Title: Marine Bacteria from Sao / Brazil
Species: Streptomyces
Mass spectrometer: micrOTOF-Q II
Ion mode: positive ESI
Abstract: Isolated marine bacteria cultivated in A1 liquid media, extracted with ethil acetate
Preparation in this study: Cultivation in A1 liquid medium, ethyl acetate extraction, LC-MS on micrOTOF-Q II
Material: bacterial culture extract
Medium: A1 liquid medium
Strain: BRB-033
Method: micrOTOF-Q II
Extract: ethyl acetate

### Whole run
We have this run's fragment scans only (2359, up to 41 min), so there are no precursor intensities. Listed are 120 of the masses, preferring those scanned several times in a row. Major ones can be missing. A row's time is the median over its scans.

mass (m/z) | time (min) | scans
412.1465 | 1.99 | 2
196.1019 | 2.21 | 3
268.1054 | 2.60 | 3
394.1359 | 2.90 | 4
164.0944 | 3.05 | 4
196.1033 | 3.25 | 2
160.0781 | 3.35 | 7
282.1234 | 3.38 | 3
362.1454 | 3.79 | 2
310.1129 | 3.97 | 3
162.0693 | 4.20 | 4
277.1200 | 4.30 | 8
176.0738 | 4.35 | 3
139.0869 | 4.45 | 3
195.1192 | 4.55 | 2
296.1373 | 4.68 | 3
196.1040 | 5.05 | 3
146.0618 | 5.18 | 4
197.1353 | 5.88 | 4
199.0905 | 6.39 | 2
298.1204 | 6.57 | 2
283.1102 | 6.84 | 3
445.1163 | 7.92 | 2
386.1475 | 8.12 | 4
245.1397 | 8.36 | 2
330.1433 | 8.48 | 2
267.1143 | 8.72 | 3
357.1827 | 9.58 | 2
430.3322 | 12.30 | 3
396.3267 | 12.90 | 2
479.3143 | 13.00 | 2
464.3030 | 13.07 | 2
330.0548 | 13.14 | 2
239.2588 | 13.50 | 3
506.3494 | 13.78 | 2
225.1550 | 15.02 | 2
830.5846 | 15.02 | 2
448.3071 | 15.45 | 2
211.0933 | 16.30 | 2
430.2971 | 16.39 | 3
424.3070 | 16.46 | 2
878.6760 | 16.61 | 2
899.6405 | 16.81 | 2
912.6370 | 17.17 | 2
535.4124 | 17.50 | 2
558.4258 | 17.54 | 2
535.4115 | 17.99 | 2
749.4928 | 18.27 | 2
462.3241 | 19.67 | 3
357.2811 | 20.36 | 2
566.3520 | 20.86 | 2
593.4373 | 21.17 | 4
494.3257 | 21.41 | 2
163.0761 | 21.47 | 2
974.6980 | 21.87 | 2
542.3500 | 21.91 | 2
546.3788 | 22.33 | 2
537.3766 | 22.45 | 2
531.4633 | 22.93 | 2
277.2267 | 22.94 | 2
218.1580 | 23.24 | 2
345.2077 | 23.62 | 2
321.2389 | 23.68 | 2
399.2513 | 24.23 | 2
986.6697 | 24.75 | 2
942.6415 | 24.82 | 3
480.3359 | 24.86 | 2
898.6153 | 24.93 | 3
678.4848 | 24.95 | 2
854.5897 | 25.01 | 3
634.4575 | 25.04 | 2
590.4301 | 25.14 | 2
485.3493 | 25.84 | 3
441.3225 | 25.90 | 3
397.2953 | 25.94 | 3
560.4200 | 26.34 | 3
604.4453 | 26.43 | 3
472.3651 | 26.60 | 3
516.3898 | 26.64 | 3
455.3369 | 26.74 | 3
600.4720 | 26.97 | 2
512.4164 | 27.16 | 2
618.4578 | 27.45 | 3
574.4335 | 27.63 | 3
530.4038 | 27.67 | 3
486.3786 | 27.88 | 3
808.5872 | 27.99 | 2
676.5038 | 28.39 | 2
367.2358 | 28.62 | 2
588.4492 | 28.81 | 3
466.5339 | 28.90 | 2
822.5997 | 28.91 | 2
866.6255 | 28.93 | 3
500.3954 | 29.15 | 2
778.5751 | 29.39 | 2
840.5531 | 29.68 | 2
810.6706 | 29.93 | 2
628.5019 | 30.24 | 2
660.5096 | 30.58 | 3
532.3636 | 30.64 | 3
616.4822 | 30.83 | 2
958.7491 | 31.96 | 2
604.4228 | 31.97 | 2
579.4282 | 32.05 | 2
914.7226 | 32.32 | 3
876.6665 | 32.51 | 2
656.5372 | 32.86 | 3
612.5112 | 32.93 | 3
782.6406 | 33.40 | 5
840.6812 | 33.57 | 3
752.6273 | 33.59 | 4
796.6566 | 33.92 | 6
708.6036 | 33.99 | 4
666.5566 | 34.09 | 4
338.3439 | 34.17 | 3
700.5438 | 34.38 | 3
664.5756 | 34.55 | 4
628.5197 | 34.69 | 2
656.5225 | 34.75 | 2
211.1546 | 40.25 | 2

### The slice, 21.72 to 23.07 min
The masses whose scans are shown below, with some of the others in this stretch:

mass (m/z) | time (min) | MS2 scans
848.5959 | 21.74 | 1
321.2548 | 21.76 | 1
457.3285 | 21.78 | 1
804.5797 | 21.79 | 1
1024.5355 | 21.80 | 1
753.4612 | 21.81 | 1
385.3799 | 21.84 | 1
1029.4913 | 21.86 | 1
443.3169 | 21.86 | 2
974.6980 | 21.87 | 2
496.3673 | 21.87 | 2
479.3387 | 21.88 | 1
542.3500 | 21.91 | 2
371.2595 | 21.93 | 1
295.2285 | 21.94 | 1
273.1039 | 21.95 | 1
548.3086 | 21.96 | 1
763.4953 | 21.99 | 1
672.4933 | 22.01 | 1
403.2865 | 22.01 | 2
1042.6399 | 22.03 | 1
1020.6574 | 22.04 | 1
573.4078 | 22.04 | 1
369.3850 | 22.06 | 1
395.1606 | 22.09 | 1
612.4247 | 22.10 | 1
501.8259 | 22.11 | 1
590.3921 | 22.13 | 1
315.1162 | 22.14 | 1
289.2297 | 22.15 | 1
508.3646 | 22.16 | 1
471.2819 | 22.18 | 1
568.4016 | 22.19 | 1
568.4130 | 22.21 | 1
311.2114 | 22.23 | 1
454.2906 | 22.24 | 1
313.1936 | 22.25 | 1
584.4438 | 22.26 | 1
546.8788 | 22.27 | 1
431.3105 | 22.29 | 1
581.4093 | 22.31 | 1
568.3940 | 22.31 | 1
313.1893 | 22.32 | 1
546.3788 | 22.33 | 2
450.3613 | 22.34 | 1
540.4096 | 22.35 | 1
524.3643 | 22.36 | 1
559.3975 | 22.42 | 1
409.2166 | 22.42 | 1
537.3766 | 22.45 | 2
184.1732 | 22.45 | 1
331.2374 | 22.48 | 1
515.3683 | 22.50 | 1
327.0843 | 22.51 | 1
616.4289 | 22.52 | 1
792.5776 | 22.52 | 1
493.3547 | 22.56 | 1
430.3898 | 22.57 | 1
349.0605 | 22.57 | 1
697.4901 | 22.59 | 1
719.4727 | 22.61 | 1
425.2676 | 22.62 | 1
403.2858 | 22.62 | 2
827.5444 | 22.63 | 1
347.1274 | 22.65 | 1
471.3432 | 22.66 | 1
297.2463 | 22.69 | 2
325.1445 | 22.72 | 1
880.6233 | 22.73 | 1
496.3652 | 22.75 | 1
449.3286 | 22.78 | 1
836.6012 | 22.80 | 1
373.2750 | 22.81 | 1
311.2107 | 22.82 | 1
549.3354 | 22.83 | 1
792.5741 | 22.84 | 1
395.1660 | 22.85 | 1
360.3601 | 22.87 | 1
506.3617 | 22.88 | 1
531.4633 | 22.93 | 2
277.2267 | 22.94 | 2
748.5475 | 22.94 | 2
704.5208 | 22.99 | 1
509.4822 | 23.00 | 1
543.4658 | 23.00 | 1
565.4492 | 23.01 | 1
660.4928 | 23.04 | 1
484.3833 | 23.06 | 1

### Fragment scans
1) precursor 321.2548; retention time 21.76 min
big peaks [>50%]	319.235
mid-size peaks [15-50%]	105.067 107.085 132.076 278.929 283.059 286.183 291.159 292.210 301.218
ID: Tentative composition C19H33N2O2+.

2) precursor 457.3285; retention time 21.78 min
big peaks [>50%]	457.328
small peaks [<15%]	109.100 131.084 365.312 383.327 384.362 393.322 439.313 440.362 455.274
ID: Precursor loses H2O to 439.313, C2H2O3 to 383.327.

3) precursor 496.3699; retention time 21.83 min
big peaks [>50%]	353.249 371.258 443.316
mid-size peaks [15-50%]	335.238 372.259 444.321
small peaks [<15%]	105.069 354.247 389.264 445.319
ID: Ion C28H50NO6+, likely [M+NH4]+ of C28H46O6; structure open. Much of the strong signal is not assigned to this ion.

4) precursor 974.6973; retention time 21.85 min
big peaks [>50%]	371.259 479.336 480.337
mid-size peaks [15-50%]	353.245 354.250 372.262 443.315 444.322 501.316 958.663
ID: Comes out with scan 3, and together they fit one molecule, C28H46O6, as [M+NH4]+ there and [2M+NH4]+ here. That would make the ion C56H96NO12+.
Assigned peaks:
  353.245 C24H33O2+
  354.250 C16H36NO7+
  443.315 C28H43O4+
  444.322 C31H42NO+
  479.336 C28H47O6+
  958.663 C55H92NO12+

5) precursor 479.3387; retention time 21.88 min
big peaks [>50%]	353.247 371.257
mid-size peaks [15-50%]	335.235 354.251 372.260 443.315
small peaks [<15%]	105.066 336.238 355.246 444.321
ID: Comes out with scan 3, and together they fit one molecule, C28H46O6, as [M+NH4]+ there and [M+H]+ here. The ion is then C28H47O6+.

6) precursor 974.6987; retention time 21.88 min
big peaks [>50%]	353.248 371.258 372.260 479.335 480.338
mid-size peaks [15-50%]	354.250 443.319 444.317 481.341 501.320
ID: Elutes with scan 3, and together they fit one molecule, C28H46O6, as [M+NH4]+ there and [2M+NH4]+ here. That would make the ion C56H96NO12+.
Assigned peaks:
  354.250 C16H36NO7+
  371.258 C24H35O3+
  479.335 C28H47O6+

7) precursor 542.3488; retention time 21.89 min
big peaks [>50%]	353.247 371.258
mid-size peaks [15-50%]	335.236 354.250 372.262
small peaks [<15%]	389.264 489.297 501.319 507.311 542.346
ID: Ion C32H48NO6+, likely [M+NH4]+ of C32H44O6; structure open. Likely class: Steroids and steroid derivatives.
Assigned peaks:
  335.236 C24H31O+
  353.247 C24H33O2+
  371.258 C24H35O3+
  389.264 C24H37O4+
  489.297 C32H41O4+
  501.319 C30H45O6+
  507.311 C32H43O5+
  542.346 C32H48NO6+ (precursor)

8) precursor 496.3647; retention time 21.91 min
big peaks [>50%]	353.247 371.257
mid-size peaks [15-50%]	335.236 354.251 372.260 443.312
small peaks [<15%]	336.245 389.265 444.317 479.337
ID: Ion C28H50NO6+, likely [M+NH4]+ of C28H46O6; structure open. Much of the strong signal is not assigned to this ion.

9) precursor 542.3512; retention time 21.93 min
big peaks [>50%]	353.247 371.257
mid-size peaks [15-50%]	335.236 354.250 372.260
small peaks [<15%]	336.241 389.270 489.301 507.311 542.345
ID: Ion C32H48NO6+, likely [M+NH4]+ of C32H44O6; structure open. Likely class: Steroids and steroid derivatives.
Assigned peaks:
  335.236 C24H31O+
  353.247 C24H33O2+
  371.257 C24H35O3+
  489.301 C32H41O4+
  507.311 C32H43O5+
  542.345 C32H48NO6+ (precursor)

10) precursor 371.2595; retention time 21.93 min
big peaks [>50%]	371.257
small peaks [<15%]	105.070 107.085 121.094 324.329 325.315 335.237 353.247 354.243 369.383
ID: Tentative composition C24H35O3+. May be an in-source fragment.

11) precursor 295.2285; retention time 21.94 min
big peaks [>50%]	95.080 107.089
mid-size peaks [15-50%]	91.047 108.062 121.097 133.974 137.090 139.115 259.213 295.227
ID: Not annotated.

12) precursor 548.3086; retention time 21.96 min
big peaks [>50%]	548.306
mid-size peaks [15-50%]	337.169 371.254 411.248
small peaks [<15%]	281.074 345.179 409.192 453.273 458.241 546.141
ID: Candidate ion formulas, none certain: C26H46NO11+, score 0.12.

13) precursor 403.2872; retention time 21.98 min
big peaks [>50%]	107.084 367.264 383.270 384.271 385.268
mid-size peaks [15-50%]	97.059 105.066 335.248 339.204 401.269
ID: Tentative composition C25H39O4+.

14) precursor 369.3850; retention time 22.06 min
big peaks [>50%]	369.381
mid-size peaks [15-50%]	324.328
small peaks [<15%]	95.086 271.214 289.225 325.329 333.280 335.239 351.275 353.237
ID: Tentative composition C23H49N2O+.
Structure candidates for C23H48N2O [M+H]+, most likely first:
  0.32 Stearamidopropyl dimethylamine, CCCCCCCCCCCCCCCCCC(=O)NCCCN(C)C
  0.07 N-[3-(dimethylamino)propyl]-16-methylheptadecanamide, CC(C)CCCCCCCCCCCCCCC(=O)NCCCN(C)C
  0.61 something else
Assigned peaks:
  95.086 C7H11+
  324.328 C21H42NO+
  369.381 C23H49N2O+ (precursor)

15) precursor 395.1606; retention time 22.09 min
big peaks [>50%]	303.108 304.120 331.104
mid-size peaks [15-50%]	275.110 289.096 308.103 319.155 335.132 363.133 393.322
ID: Precursor loses CH4O to 363.133.

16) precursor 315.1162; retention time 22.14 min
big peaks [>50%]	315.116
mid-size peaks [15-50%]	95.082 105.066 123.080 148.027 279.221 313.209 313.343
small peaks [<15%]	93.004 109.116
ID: Not annotated.

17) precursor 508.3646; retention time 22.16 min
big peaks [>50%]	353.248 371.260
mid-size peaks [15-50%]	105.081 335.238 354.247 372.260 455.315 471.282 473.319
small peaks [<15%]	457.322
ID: Tentative composition C29H50NO6+. Much of the strong signal is not assigned to this ion.

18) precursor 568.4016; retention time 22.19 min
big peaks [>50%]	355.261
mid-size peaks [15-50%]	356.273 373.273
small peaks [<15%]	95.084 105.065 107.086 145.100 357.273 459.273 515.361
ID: Tentative composition C35H54NO5+.
Assigned peaks:
  95.084 C7H11+
  107.086 C8H11+
  145.100 C11H13+
  355.261 C24H35O2+
  373.273 C24H37O3+

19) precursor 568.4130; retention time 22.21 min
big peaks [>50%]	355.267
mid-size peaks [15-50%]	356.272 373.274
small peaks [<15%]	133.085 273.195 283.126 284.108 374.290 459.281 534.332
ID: Candidate ion formulas, none certain: C34H54N3O4+, score 0.09.

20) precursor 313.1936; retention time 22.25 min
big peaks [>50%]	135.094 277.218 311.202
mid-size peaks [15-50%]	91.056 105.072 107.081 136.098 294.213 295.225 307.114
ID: Not annotated.

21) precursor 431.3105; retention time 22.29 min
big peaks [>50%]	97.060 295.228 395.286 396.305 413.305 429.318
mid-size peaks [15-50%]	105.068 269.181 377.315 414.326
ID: Tentative composition C22H43N2O6+. This spectrum alone may not be enough to confirm it.

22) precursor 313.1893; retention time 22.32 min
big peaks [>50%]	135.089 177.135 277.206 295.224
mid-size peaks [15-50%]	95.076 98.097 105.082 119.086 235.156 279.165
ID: Small ions: 119.086 C9H11+, 98.097 C6H12N+.

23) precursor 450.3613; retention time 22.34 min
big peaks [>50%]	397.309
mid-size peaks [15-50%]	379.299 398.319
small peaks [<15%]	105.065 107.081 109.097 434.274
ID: Ion C27H48NO4+, likely [M+NH4]+ of C27H44O4; structure open. Likely class: Steroids and steroid derivatives.
Structure candidates for C27H44O4 [M+NH4]+, most likely first:
  0.24 3beta,7alpha-Dihydroxy-5-cholestenoate, CC(CCCC(C)C1CCC2C3C(O)C=C4CC(O)CCC4(C)C3CCC12C)C(=O)O
  0.05 CC12CCC3C(C(CCCCCCCC(=O)O)CC4CC(=O)CCC43C)C1CCC2O
  0.71 something else
Assigned peaks:
  379.299 C27H39O+
  397.309 C27H41O2+

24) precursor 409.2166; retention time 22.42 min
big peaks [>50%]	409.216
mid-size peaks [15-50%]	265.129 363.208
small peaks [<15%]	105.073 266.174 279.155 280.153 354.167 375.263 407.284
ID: Candidate ion formulas, none certain: C24H29N2O4+, score 0.27; C21H33N2O4S+, score 0.18. Precursor loses CH2O2 to 363.208.

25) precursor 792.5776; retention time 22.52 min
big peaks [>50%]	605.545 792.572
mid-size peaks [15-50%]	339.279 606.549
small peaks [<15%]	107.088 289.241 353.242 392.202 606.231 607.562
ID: Tentative composition C42H83NO10P+.
Assigned peaks:
  607.562 C39H75O4+
  792.572 C42H83NO10P+ (precursor)

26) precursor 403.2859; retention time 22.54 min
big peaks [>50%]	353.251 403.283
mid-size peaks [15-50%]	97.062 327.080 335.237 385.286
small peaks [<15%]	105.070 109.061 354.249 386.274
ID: Tentative composition C25H39O4+. This scan alone may not settle the call. Much of the strong signal is not assigned to this ion.

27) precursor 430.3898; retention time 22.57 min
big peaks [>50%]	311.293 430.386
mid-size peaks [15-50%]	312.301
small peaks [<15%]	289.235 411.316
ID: Tentatively bis(2-hydroxyethyl)-methyl-(2-octadecanoyloxyethyl)azanium, CCCCCCCCCCCCCCCCCC(=O)OCC[N+](C)(CCO)CCO or a related isomer (C25H52NO4, [M]+). This scan alone may not settle the call.
Assigned peaks:
  289.235 C16H33O4+
  311.293 C20H39O2+
  430.386 C25H52NO4+ (precursor)

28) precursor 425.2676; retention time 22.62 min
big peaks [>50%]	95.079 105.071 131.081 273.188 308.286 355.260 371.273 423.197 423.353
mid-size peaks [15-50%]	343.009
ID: Tentative composition C25H38NaO4+. This ion alone may not settle the call.

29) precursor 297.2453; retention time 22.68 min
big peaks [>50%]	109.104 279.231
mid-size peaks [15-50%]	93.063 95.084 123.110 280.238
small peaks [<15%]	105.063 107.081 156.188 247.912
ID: Ion C18H33O3+, likely [M+H]+ of C18H32O3; structure open.
Assigned peaks:
  95.084 C7H11+
  279.231 C18H31O2+

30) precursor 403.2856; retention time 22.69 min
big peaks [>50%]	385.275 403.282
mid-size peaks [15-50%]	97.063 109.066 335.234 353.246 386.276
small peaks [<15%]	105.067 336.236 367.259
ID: Tentative composition C25H39O4+.
Assigned peaks:
  97.063 C6H9O+
  109.066 C7H9O+
  335.234 C24H31O+
  353.246 C24H33O2+
  367.259 C25H35O2+
  385.275 C25H37O3+
  403.282 C25H39O4+ (precursor)

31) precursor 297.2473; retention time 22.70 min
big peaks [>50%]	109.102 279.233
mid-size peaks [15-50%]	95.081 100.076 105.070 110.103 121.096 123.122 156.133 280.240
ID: Ion C18H33O3+, likely [M+H]+ of C18H32O3; structure open. This scan alone may not settle the call.
Assigned peaks:
  105.070 C8H9+
  109.102 C8H13+
  279.233 C18H31O2+

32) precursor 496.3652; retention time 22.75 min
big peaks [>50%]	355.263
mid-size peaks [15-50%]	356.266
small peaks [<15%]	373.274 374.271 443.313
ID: Ion formula C28H50NO6+; adduct and structure open. Much of the strong signal is not assigned to this ion.

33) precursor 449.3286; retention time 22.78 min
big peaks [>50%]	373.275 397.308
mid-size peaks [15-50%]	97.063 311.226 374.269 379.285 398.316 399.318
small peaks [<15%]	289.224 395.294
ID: Tentative composition C27H45O5+.

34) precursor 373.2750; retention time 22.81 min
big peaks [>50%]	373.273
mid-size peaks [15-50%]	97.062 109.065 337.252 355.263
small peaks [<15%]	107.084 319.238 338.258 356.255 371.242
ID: Ion C24H37O3+, likely [M+H]+ of C24H36O3; structure open. Likely class: Steroids and steroid derivatives.
Structure candidates for C24H36O3 [M+H]+, most likely first:
  0.06 CC(=O)OCC(C)C1CCC2C3CCC4=CC(=O)CCC4(C)C3CCC12C
  0.04 CCC1CCC2C3C(C(C)C(=O)O)CC4=CC(=O)CCC4(C)C3CCC12C
  0.03 CCC1CC2C3CCC4=CC(=O)CCC4(C)C3CCC2(C)C1CCC(=O)O
  0.87 something else
Assigned peaks:
  107.084 C8H11+
  109.065 C7H9O+
  319.238 C24H31+
  337.252 C24H33O+
  355.263 C24H35O2+
  373.273 C24H37O3+ (precursor)

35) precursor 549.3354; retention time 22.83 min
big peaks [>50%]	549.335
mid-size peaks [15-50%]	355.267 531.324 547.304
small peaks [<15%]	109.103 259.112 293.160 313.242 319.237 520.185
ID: Precursor loses H2O to 531.324.

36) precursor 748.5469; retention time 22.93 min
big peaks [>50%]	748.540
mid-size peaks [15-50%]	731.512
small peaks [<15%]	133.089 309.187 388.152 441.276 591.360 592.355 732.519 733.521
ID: Ion C36H78NO14+, likely [M+NH4]+ of C36H74O14; structure open. Likely class: Organooxygen compounds.
Structure candidates for C36H74O14 [M+NH4]+, most likely first:
  0.46 CCCCCCCCCCOCCOCCOCCOCCOCCOCCOCCOCCOCCOCCOCCOCCOCCO
  0.54 something else
Assigned peaks:
  591.360 C26H55O14+
  592.355 C25H54NO14+
  731.512 C36H75O14+
  748.540 C36H78NO14+ (precursor)

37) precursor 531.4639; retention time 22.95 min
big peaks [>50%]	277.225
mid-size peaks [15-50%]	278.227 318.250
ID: Ion formula C30H60N4NaO2+; adduct and structure open. This ion alone may not settle the call.
Assigned peaks:
  318.250 C17H33N3NaO+

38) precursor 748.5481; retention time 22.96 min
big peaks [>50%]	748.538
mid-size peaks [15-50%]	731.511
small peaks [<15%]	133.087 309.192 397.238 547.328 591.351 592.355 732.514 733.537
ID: Ion formula C36H78NO14+; adduct and structure open. Likely class: Organooxygen compounds.
Assigned peaks:
  547.328 C24H51O13+
  591.351 C26H55O14+
  731.511 C36H75O14+
  748.538 C36H78NO14+ (precursor)

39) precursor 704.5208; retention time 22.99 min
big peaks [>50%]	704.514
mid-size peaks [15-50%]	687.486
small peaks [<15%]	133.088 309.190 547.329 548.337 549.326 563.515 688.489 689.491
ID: Tentative composition C34H74NO13+. This scan alone may not settle the call.
Structure candidates for C34H70O13 [M+NH4]+, most likely first:
  0.34 CCCCCCCCCCOCCOCCOCCOCCOCCOCCOCCOCCOCCOCCOCCOCCO
  0.66 something else
Assigned peaks:
  309.190 C14H29O7+
  547.329 C24H51O13+
  687.486 C34H71O13+
  704.514 C34H74NO13+ (precursor)

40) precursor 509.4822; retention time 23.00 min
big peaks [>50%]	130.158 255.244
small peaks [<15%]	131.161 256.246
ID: Ion formula C30H61N4O2+; adduct and structure open.
Assigned peaks:
  130.158 C8H20N+
  255.244 C15H31N2O+

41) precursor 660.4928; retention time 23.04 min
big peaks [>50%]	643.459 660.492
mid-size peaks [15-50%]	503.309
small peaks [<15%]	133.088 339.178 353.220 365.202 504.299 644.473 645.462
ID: Ion C32H70NO12+, likely [M+NH4]+ of C32H66O12; structure open. Likely class: Organooxygen compounds. This scan alone may not settle the call.
Structure candidates for C32H66O12 [M+NH4]+, most likely first:
  0.36 CCCCCCCCCCOCCOCCOCCOCCOCCOCCOCCOCCOCCOCCOCCO
  0.64 something else
Assigned peaks:
  339.178 C18H27O6+
  503.309 C22H47O12+
  504.299 C21H46NO12+
  643.459 C32H67O12+
  660.492 C32H70NO12+ (precursor)

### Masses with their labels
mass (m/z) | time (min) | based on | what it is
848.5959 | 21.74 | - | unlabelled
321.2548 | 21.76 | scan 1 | tentatively C19H33N2O2+
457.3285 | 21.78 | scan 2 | unlabelled
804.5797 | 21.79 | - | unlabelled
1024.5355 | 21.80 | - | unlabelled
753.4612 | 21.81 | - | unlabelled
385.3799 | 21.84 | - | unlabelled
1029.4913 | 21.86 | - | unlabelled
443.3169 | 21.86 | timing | probably [M+H-2H2O]+ of the molecule that gives 479.3387 (C28H46O6)
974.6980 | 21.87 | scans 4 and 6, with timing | probably [2M+NH4]+ of the molecule that gives 479.3387 (C28H46O6)
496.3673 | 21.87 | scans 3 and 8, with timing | probably [M+NH4]+ of the molecule that gives 479.3387 (C28H46O6)
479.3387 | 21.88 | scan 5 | probably C28H46O6 [M+H]+ (the spectrum may be mixed)
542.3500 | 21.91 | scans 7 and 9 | probably C32H44O6 [M+NH4]+
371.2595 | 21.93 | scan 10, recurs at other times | tentatively C24H35O3+ (perhaps background, or a peak's tail)
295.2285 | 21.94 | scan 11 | unlabelled
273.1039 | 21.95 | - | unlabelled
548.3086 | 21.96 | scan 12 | unlabelled
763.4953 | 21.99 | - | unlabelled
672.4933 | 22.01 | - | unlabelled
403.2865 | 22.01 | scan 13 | tentatively C25H39O4+
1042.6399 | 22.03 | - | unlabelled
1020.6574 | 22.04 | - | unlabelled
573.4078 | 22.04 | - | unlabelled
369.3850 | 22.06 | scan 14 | tentatively C23H49N2O+
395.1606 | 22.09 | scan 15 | unlabelled
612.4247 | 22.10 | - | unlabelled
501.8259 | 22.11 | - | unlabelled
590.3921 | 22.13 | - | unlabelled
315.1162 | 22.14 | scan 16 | unlabelled
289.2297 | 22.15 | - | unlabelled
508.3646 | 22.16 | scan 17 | tentatively C29H50NO6+ (the spectrum may be mixed)
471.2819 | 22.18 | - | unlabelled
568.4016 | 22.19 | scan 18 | tentatively C35H54NO5+
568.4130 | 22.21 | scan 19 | unlabelled
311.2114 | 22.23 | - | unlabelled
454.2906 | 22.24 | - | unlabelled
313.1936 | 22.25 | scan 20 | unlabelled
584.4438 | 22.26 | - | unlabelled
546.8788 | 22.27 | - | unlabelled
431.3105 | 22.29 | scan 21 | tentatively C22H43N2O6+
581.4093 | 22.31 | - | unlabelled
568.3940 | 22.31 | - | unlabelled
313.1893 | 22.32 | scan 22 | unlabelled
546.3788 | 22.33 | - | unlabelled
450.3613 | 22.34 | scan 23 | probably C27H44O4 [M+NH4]+
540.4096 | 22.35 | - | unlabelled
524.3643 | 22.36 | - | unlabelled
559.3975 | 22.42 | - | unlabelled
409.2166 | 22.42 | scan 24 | unlabelled
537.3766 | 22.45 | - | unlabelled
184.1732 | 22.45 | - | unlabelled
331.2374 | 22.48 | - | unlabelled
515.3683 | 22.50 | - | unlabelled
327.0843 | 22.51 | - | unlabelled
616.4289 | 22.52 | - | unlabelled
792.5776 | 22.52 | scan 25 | tentatively C42H83NO10P+
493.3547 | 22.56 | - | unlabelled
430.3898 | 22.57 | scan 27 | tentatively bis(2-hydroxyethyl)-methyl-(2-octadecanoyloxyethyl)azanium or an isomer, C25H52NO4 [M]+, usually a lab contaminant
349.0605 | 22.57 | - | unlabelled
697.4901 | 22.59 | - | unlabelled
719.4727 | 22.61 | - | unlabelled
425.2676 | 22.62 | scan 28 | tentatively C25H38NaO4+
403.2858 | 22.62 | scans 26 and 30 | tentatively C25H39O4+ (the spectrum may be mixed)
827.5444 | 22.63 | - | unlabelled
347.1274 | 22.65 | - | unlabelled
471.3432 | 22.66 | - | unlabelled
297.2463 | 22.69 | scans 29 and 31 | probably C18H32O3 [M+H]+
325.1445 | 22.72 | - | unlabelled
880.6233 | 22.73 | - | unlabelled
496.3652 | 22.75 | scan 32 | probably C28H50NO6+ (the spectrum may be mixed)
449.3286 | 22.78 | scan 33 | tentatively C27H45O5+
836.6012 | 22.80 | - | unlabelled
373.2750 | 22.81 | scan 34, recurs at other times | probably C24H36O3 [M+H]+ (perhaps background, or a peak's tail)
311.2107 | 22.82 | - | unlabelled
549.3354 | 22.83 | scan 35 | unlabelled
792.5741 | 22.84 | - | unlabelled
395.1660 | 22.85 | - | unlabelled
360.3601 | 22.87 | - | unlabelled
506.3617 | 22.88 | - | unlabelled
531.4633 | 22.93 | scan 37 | probably C30H60N4NaO2+
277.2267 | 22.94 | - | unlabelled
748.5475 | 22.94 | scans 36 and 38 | probably C36H74O14 [M+NH4]+
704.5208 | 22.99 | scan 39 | tentatively C34H74NO13+
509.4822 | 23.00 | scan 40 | C30H61N4O2+
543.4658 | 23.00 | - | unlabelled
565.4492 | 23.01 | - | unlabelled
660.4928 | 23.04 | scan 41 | probably C32H66O12 [M+NH4]+
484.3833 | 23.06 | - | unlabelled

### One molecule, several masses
- At 21.88 min, 4 masses probably come from one molecule, C28H46O6: 479.3387 [M+H]+, 496.3673 [M+NH4]+, 443.3169 [M+H-2H2O]+ and 974.6980 [2M+NH4]+.